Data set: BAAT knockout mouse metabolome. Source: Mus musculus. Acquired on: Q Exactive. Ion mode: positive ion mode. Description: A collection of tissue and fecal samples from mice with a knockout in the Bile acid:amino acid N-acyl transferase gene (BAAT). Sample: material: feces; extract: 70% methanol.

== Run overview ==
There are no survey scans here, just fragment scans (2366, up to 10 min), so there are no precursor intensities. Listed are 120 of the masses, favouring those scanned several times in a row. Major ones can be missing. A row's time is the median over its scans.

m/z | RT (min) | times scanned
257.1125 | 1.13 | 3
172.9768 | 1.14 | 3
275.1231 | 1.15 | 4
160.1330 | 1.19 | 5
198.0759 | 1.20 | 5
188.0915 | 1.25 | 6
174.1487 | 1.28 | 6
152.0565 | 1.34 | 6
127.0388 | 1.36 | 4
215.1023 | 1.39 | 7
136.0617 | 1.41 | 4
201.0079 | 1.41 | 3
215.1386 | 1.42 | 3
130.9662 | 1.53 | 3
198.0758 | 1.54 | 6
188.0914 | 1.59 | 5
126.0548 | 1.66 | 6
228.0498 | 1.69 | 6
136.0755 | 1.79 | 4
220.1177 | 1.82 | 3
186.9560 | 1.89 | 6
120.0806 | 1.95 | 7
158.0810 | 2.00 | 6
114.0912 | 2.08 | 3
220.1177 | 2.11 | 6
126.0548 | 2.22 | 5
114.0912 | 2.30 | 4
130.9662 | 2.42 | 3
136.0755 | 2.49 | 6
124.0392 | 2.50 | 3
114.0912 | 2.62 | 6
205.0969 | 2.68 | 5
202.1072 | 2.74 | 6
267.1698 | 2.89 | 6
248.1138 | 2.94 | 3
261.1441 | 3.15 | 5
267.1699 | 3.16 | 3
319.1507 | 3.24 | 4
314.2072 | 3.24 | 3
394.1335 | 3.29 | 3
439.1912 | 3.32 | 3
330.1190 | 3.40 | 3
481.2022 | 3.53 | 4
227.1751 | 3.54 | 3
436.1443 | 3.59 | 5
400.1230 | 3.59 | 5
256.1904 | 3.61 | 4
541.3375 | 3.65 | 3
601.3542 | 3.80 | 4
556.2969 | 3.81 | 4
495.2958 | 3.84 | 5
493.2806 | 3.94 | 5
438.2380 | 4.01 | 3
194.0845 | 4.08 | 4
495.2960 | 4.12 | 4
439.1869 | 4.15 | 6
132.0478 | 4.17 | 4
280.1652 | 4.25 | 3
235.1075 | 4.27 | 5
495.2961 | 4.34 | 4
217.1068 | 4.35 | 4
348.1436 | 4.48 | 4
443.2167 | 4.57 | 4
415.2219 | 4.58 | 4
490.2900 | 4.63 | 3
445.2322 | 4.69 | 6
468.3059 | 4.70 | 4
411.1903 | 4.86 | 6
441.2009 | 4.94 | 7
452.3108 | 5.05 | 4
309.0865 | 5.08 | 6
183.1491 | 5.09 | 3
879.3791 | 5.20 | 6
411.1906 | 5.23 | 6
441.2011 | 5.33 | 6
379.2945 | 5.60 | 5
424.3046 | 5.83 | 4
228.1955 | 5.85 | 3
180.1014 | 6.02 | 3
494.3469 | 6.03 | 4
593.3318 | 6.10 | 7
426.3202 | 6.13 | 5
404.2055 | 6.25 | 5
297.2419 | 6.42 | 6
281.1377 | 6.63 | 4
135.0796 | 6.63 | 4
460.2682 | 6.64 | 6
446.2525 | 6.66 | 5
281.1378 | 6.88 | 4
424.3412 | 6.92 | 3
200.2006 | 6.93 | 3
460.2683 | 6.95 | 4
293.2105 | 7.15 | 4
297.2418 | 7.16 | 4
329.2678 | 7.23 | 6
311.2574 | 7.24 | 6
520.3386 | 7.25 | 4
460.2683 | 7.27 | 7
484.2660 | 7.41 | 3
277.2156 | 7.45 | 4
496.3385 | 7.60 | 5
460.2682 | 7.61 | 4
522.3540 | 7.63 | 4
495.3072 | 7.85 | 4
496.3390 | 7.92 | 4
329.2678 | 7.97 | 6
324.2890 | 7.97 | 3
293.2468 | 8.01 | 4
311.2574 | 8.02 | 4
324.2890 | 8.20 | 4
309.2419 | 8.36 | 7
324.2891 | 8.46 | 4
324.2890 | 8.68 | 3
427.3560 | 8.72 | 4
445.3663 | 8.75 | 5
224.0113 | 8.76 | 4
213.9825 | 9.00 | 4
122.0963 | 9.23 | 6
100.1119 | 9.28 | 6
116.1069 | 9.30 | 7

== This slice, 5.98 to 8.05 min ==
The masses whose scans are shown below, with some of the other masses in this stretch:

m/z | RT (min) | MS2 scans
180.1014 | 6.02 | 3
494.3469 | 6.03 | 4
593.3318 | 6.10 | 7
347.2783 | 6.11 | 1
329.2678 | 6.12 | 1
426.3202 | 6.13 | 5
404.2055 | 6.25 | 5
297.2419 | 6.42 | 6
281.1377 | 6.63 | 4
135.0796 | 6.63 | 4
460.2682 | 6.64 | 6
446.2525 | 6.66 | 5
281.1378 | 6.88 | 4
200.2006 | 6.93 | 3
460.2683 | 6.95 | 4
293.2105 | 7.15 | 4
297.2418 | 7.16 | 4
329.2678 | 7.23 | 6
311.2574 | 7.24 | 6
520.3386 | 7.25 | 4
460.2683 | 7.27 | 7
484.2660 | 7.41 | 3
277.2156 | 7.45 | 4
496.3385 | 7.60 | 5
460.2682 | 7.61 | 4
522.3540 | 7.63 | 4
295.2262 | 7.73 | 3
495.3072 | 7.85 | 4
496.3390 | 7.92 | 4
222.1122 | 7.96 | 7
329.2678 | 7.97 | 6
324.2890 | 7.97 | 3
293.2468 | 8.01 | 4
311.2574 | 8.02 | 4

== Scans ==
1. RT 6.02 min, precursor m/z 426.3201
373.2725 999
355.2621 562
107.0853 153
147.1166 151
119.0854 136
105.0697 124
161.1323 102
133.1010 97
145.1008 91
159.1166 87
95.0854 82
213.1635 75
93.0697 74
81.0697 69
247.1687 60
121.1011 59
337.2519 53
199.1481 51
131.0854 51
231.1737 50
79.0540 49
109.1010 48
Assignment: [M+NH4]+ of cholic acid (C24H40O5); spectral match. CC(CCC(=O)O)C1CCC2C3C(O)CC4CC(O)CCC4(C)C3CC(O)C12C Stereochemistry is not determined.
Assigned peaks: 79.0540 C6H7+; 81.0697 C6H9+; 93.0697 C7H9+; 95.0854 C7H11+; 105.0697 C8H9+; 107.0853 C8H11+; 109.1010 C8H13+; 119.0854 C9H11+; 121.1011 C9H13+; 131.0854 C10H11+; 133.1010 C10H13+; 145.1008 C11H13+; 147.1166 C11H15+; 159.1166 C12H15+; 161.1323 C12H17+; 199.1481 C15H19+; 213.1635 C16H21+; 337.2519 C24H33O+; 355.2621 C24H35O2+; 373.2725 C24H37O3+

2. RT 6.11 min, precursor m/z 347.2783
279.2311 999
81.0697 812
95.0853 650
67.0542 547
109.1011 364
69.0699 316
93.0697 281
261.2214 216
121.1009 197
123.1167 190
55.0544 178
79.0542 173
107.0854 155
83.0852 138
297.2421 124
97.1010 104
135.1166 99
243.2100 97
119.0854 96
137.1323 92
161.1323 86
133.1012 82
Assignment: Ion C19H39O5+, likely [M+H]+ of C19H38O5; structure open. Confidence 0.97.
Assigned peaks: 55.0544 C4H7+; 67.0542 C5H7+; 69.0699 C5H9+; 79.0542 C6H7+; 81.0697 C6H9+; 83.0852 C6H11+; 93.0697 C7H9+; 95.0853 C7H11+; 97.1010 C7H13+; 107.0854 C8H11+; 109.1011 C8H13+; 119.0854 C9H11+; 121.1009 C9H13+; 123.1167 C9H15+; 133.1012 C10H13+; 135.1166 C10H15+; 137.1323 C10H17+; 161.1323 C12H17+; 243.2100 C18H27+; 261.2214 C18H29O+; 279.2311 C18H31O2+; 297.2421 C18H33O3+

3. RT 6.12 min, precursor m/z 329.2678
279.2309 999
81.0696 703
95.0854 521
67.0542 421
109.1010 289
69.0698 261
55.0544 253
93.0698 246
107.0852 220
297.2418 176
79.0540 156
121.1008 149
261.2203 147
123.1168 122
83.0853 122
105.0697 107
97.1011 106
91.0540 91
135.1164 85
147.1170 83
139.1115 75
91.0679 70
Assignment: Elutes with scan 2, and together they fit one molecule, C19H38O5, as [M+H]+ there and [M+H-H2O]+ here. So this ion is probably C19H37O4+.
Assigned peaks: 55.0544 C4H7+; 67.0542 C5H7+; 69.0698 C5H9+; 79.0540 C6H7+; 81.0696 C6H9+; 83.0853 C6H11+; 91.0540 C7H7+; 93.0698 C7H9+; 95.0854 C7H11+; 97.1011 C7H13+; 105.0697 C8H9+; 107.0852 C8H11+; 109.1010 C8H13+; 121.1008 C9H13+; 123.1168 C9H15+; 135.1164 C10H15+; 139.1115 C9H15O+; 147.1170 C11H15+; 261.2203 C18H29O+; 279.2309 C18H31O2+; 297.2418 C18H33O3+

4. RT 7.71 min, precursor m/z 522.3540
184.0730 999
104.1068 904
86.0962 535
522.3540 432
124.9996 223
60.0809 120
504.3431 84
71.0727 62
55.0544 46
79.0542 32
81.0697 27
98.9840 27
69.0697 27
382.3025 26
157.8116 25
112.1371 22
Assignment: Lipid: LPC 18:1 (C26H52NO7P, [M+H]+).
Assigned peaks: 55.0544 C4H7+; 60.0809 C3H10N+; 86.0962 C5H12N+; 104.1068 C5H14NO+; 124.9996 C2H6O4P+; 184.0730 C5H15NO4P+; 504.3431 C26H51NO6P+; 522.3540 C26H53NO7P+ (precursor)

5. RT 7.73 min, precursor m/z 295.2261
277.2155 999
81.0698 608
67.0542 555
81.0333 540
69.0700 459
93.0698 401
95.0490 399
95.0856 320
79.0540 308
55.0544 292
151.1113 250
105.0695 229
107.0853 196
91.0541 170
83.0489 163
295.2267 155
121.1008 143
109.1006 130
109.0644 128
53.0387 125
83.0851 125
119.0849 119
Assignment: Ion formula C18H31O3+; adduct and structure open. Confidence 1.00.
Assigned peaks: 53.0387 C4H5+; 55.0544 C4H7+; 67.0542 C5H7+; 69.0700 C5H9+; 79.0540 C6H7+; 81.0333 C5H5O+; 81.0698 C6H9+; 83.0489 C5H7O+; 83.0851 C6H11+; 91.0541 C7H7+; 93.0698 C7H9+; 95.0490 C6H7O+; 95.0856 C7H11+; 105.0695 C8H9+; 107.0853 C8H11+; 109.0644 C7H9O+; 109.1006 C8H13+; 119.0849 C9H11+; 121.1008 C9H13+; 151.1113 C10H15O+; 277.2155 C18H29O2+; 295.2267 C18H31O3+ (precursor)

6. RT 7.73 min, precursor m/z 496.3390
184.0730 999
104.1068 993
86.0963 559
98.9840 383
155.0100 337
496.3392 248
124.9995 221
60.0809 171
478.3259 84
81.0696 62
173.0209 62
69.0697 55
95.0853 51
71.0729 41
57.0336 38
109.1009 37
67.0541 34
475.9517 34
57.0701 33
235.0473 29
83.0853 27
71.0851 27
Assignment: Level 3: LPC 16:0 | C24H50NO7P | [M+H]+.
Assigned peaks: 60.0809 C3H10N+; 69.0697 C5H9+; 81.0696 C6H9+; 86.0963 C5H12N+; 95.0853 C7H11+; 98.9840 H4O4P+; 104.1068 C5H14NO+; 124.9995 C2H6O4P+; 155.0100 C3H8O5P+; 173.0209 C3H10O6P+; 184.0730 C5H15NO4P+; 496.3392 C24H51NO7P+ (precursor)

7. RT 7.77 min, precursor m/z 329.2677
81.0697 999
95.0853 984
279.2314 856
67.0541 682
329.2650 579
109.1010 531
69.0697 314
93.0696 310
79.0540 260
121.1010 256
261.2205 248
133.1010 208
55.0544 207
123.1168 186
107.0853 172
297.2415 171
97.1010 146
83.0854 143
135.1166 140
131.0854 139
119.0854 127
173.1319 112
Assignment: C19H36O4, [M+H]+: 1,2-dihydroxyheptadec-16-en-4-yl acetate or an isomer (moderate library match). C=CCCCCCCCCCCCC(CC(O)CO)OC(C)=O The spectrum does not separate it from MG 16:1. Compound class: Lipids and lipid-like molecules / Fatty Acyls.
Assigned peaks: 55.0544 C4H7+; 67.0541 C5H7+; 69.0697 C5H9+; 79.0540 C6H7+; 81.0697 C6H9+; 83.0854 C6H11+; 93.0696 C7H9+; 95.0853 C7H11+; 97.1010 C7H13+; 107.0853 C8H11+; 109.1010 C8H13+; 119.0854 C9H11+; 121.1010 C9H13+; 123.1168 C9H15+; 133.1010 C10H13+; 135.1166 C10H15+; 329.2650 C19H37O4+ (precursor)

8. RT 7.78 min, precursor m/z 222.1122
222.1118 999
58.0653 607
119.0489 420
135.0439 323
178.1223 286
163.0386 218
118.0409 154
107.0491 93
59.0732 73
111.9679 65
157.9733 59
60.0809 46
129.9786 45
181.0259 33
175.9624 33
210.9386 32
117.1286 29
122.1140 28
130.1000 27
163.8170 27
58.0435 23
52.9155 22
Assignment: Ion formula C12H16NO3+; adduct and structure open. Confidence 1.00.
Assigned peaks: 58.0653 C3H8N+; 60.0809 C3H10N+; 107.0491 C7H7O+; 118.0409 C8H6O+•; 119.0489 C8H7O+; 135.0439 C8H7O2+; 163.0386 C9H7O3+; 178.1223 C11H16NO+; 222.1118 C12H16NO3+ (precursor)

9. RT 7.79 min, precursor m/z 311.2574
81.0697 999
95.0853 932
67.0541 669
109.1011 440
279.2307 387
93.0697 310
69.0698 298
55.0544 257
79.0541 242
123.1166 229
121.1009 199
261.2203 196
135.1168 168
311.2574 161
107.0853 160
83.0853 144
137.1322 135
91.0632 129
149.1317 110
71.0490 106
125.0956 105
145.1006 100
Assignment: Elutes with scan 7, and the two masses fit one molecule, C19H36O4, as [M+H]+ there and [M+H-H2O]+ here. The ion is then C19H35O3+.
Assigned peaks: 55.0544 C4H7+; 67.0541 C5H7+; 69.0698 C5H9+; 71.0490 C4H7O+; 79.0541 C6H7+; 81.0697 C6H9+; 83.0853 C6H11+; 93.0697 C7H9+; 95.0853 C7H11+; 107.0853 C8H11+; 109.1011 C8H13+; 121.1009 C9H13+; 123.1166 C9H15+; 125.0956 C8H13O+; 135.1168 C10H15+; 137.1322 C10H17+; 145.1006 C11H13+; 149.1317 C11H17+; 261.2203 C18H29O+; 279.2307 C18H31O2+; 311.2574 C19H35O3+ (precursor)

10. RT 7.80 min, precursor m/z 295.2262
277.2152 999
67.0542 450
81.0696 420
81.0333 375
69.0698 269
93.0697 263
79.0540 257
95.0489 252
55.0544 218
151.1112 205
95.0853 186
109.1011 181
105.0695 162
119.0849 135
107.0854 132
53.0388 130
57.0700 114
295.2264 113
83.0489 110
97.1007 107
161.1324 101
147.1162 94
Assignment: Ion formula C18H31O3+; adduct and structure open. Confidence 1.00.
Assigned peaks: 53.0388 C4H5+; 55.0544 C4H7+; 57.0700 C4H9+; 67.0542 C5H7+; 69.0698 C5H9+; 79.0540 C6H7+; 81.0333 C5H5O+; 81.0696 C6H9+; 83.0489 C5H7O+; 93.0697 C7H9+; 95.0489 C6H7O+; 95.0853 C7H11+; 97.1007 C7H13+; 105.0695 C8H9+; 107.0854 C8H11+; 109.1011 C8H13+; 119.0849 C9H11+; 147.1162 C11H15+; 151.1112 C10H15O+; 161.1324 C12H17+; 277.2152 C18H29O2+; 295.2264 C18H31O3+ (precursor)

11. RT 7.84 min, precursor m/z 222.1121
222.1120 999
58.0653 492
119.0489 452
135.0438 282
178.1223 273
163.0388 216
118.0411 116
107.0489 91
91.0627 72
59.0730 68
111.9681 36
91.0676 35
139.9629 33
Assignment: Ion formula C12H16NO3+; adduct and structure open. Confidence 1.00.
Assigned peaks: 58.0653 C3H8N+; 107.0489 C7H7O+; 118.0411 C8H6O+•; 119.0489 C8H7O+; 135.0438 C8H7O2+; 163.0388 C9H7O3+; 178.1223 C11H16NO+; 222.1120 C12H16NO3+ (precursor)

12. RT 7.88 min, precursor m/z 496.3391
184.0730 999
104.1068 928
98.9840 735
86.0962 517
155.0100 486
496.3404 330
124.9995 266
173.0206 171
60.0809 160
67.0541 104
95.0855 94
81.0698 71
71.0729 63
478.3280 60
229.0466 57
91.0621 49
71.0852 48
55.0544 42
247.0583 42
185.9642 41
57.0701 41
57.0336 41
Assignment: LPC 16:0, C24H50NO7P, [M+H]+; lysophosphatidylcholine by its class-specific fragments. Branching and the place of the chain on the backbone are not determined.
Assigned peaks: 55.0544 C4H7+; 57.0336 C3H5O+; 57.0701 C4H9+; 60.0809 C3H10N+; 67.0541 C5H7+; 71.0852 C5H11+; 81.0698 C6H9+; 86.0962 C5H12N+; 95.0855 C7H11+; 98.9840 H4O4P+; 104.1068 C5H14NO+; 124.9995 C2H6O4P+; 155.0100 C3H8O5P+; 173.0206 C3H10O6P+; 184.0730 C5H15NO4P+; 229.0466 C6H14O7P+; 478.3280 C24H49NO6P+; 496.3404 C24H51NO7P+ (precursor)

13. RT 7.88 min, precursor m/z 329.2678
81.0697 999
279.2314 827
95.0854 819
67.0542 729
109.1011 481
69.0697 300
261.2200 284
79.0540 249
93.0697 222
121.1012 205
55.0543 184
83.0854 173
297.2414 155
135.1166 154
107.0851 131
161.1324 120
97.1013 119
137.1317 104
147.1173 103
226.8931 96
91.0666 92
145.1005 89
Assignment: Ion C19H37O4+, likely [M+H]+ of C19H36O4; structure open. Confidence 0.86.
Assigned peaks: 55.0543 C4H7+; 67.0542 C5H7+; 69.0697 C5H9+; 79.0540 C6H7+; 81.0697 C6H9+; 83.0854 C6H11+; 93.0697 C7H9+; 95.0854 C7H11+; 97.1013 C7H13+; 107.0851 C8H11+; 109.1011 C8H13+; 121.1012 C9H13+; 135.1166 C10H15+; 137.1317 C10H17+; 145.1005 C11H13+; 147.1173 C11H15+; 161.1324 C12H17+; 261.2200 C18H29O+; 279.2314 C18H31O2+; 297.2414 C18H33O3+

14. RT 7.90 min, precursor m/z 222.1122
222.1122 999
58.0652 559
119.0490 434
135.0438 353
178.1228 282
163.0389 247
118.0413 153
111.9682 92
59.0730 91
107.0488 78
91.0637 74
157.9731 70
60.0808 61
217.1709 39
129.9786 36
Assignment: Ion formula C12H16NO3+; adduct and structure open. Confidence 1.00.
Assigned peaks: 58.0652 C3H8N+; 60.0808 C3H10N+; 107.0488 C7H7O+; 118.0413 C8H6O+•; 119.0490 C8H7O+; 135.0438 C8H7O2+; 163.0389 C9H7O3+; 178.1228 C11H16NO+; 222.1122 C12H16NO3+ (precursor)

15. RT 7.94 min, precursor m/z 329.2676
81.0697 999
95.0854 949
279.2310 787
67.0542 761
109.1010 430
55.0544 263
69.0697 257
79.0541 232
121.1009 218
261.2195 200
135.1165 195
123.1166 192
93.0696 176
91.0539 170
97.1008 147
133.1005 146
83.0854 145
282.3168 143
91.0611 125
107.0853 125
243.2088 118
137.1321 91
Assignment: Ion C19H37O4+, likely [M+H]+ of C19H36O4; structure open. Confidence 0.86.
Assigned peaks: 55.0544 C4H7+; 67.0542 C5H7+; 69.0697 C5H9+; 79.0541 C6H7+; 81.0697 C6H9+; 83.0854 C6H11+; 91.0539 C7H7+; 93.0696 C7H9+; 95.0854 C7H11+; 97.1008 C7H13+; 107.0853 C8H11+; 109.1010 C8H13+; 121.1009 C9H13+; 123.1166 C9H15+; 133.1005 C10H13+; 135.1165 C10H15+; 137.1321 C10H17+; 279.2310 C18H31O2+

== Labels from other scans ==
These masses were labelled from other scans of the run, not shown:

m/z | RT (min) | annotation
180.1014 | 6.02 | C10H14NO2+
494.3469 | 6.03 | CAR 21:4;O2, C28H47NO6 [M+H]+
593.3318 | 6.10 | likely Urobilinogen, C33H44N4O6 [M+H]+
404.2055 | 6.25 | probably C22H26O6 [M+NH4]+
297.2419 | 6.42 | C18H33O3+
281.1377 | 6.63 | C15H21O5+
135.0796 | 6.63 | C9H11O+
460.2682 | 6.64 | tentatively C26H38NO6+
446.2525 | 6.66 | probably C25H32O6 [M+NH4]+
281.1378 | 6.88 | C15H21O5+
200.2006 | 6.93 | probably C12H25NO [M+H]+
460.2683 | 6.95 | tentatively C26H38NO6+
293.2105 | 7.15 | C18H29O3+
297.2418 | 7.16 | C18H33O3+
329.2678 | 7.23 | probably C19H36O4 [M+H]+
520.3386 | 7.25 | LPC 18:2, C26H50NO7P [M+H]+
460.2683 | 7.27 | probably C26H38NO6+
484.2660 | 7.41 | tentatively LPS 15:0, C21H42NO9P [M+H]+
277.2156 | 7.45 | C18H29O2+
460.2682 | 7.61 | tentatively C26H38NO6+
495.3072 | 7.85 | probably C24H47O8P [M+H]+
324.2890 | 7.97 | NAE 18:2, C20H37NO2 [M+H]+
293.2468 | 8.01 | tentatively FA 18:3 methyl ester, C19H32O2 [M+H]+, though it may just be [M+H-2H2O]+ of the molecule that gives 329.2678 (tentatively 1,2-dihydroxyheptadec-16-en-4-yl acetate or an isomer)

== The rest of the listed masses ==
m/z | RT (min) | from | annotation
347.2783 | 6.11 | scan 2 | probably C19H38O5 [M+H]+
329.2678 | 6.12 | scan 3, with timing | probably [M+H-H2O]+ of the molecule that gives 347.2783 (C19H38O5)
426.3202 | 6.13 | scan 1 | putatively cholic acid, C24H40O5 [M+NH4]+
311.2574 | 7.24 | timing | probably [M+H-H2O]+ of the molecule that gives 329.2678 (C19H36O4)
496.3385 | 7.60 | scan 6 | LPC 16:0, C24H50NO7P [M+H]+
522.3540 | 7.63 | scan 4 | LPC 18:1, C26H52NO7P [M+H]+
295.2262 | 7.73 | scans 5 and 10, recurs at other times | C18H31O3+ (perhaps background, or a peak's tail)
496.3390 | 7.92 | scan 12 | LPC 16:0, C24H50NO7P [M+H]+
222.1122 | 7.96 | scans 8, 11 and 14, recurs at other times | C12H16NO3+ (perhaps background, or a peak's tail)
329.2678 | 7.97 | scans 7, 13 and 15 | tentatively 1,2-dihydroxyheptadec-16-en-4-yl acetate or an isomer, C19H36O4 [M+H]+
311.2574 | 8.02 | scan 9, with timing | probably [M+H-H2O]+ of the molecule that gives 329.2678 (tentatively 1,2-dihydroxyheptadec-16-en-4-yl acetate or an isomer)

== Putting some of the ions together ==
- At 6.11 min, 2 masses probably come from one molecule, C19H38O5: 347.2783 [M+H]+ and 329.2678 [M+H-H2O]+.
- At 7.23 min, 2 masses probably come from one molecule, C19H36O4: 329.2678 [M+H]+ and 311.2574 [M+H-H2O]+.
- At 7.97 min, 2 masses probably come from one molecule, tentatively 1,2-dihydroxyheptadec-16-en-4-yl acetate or an isomer (C19H36O4): 329.2678 [M+H]+ and 311.2574 [M+H-H2O]+.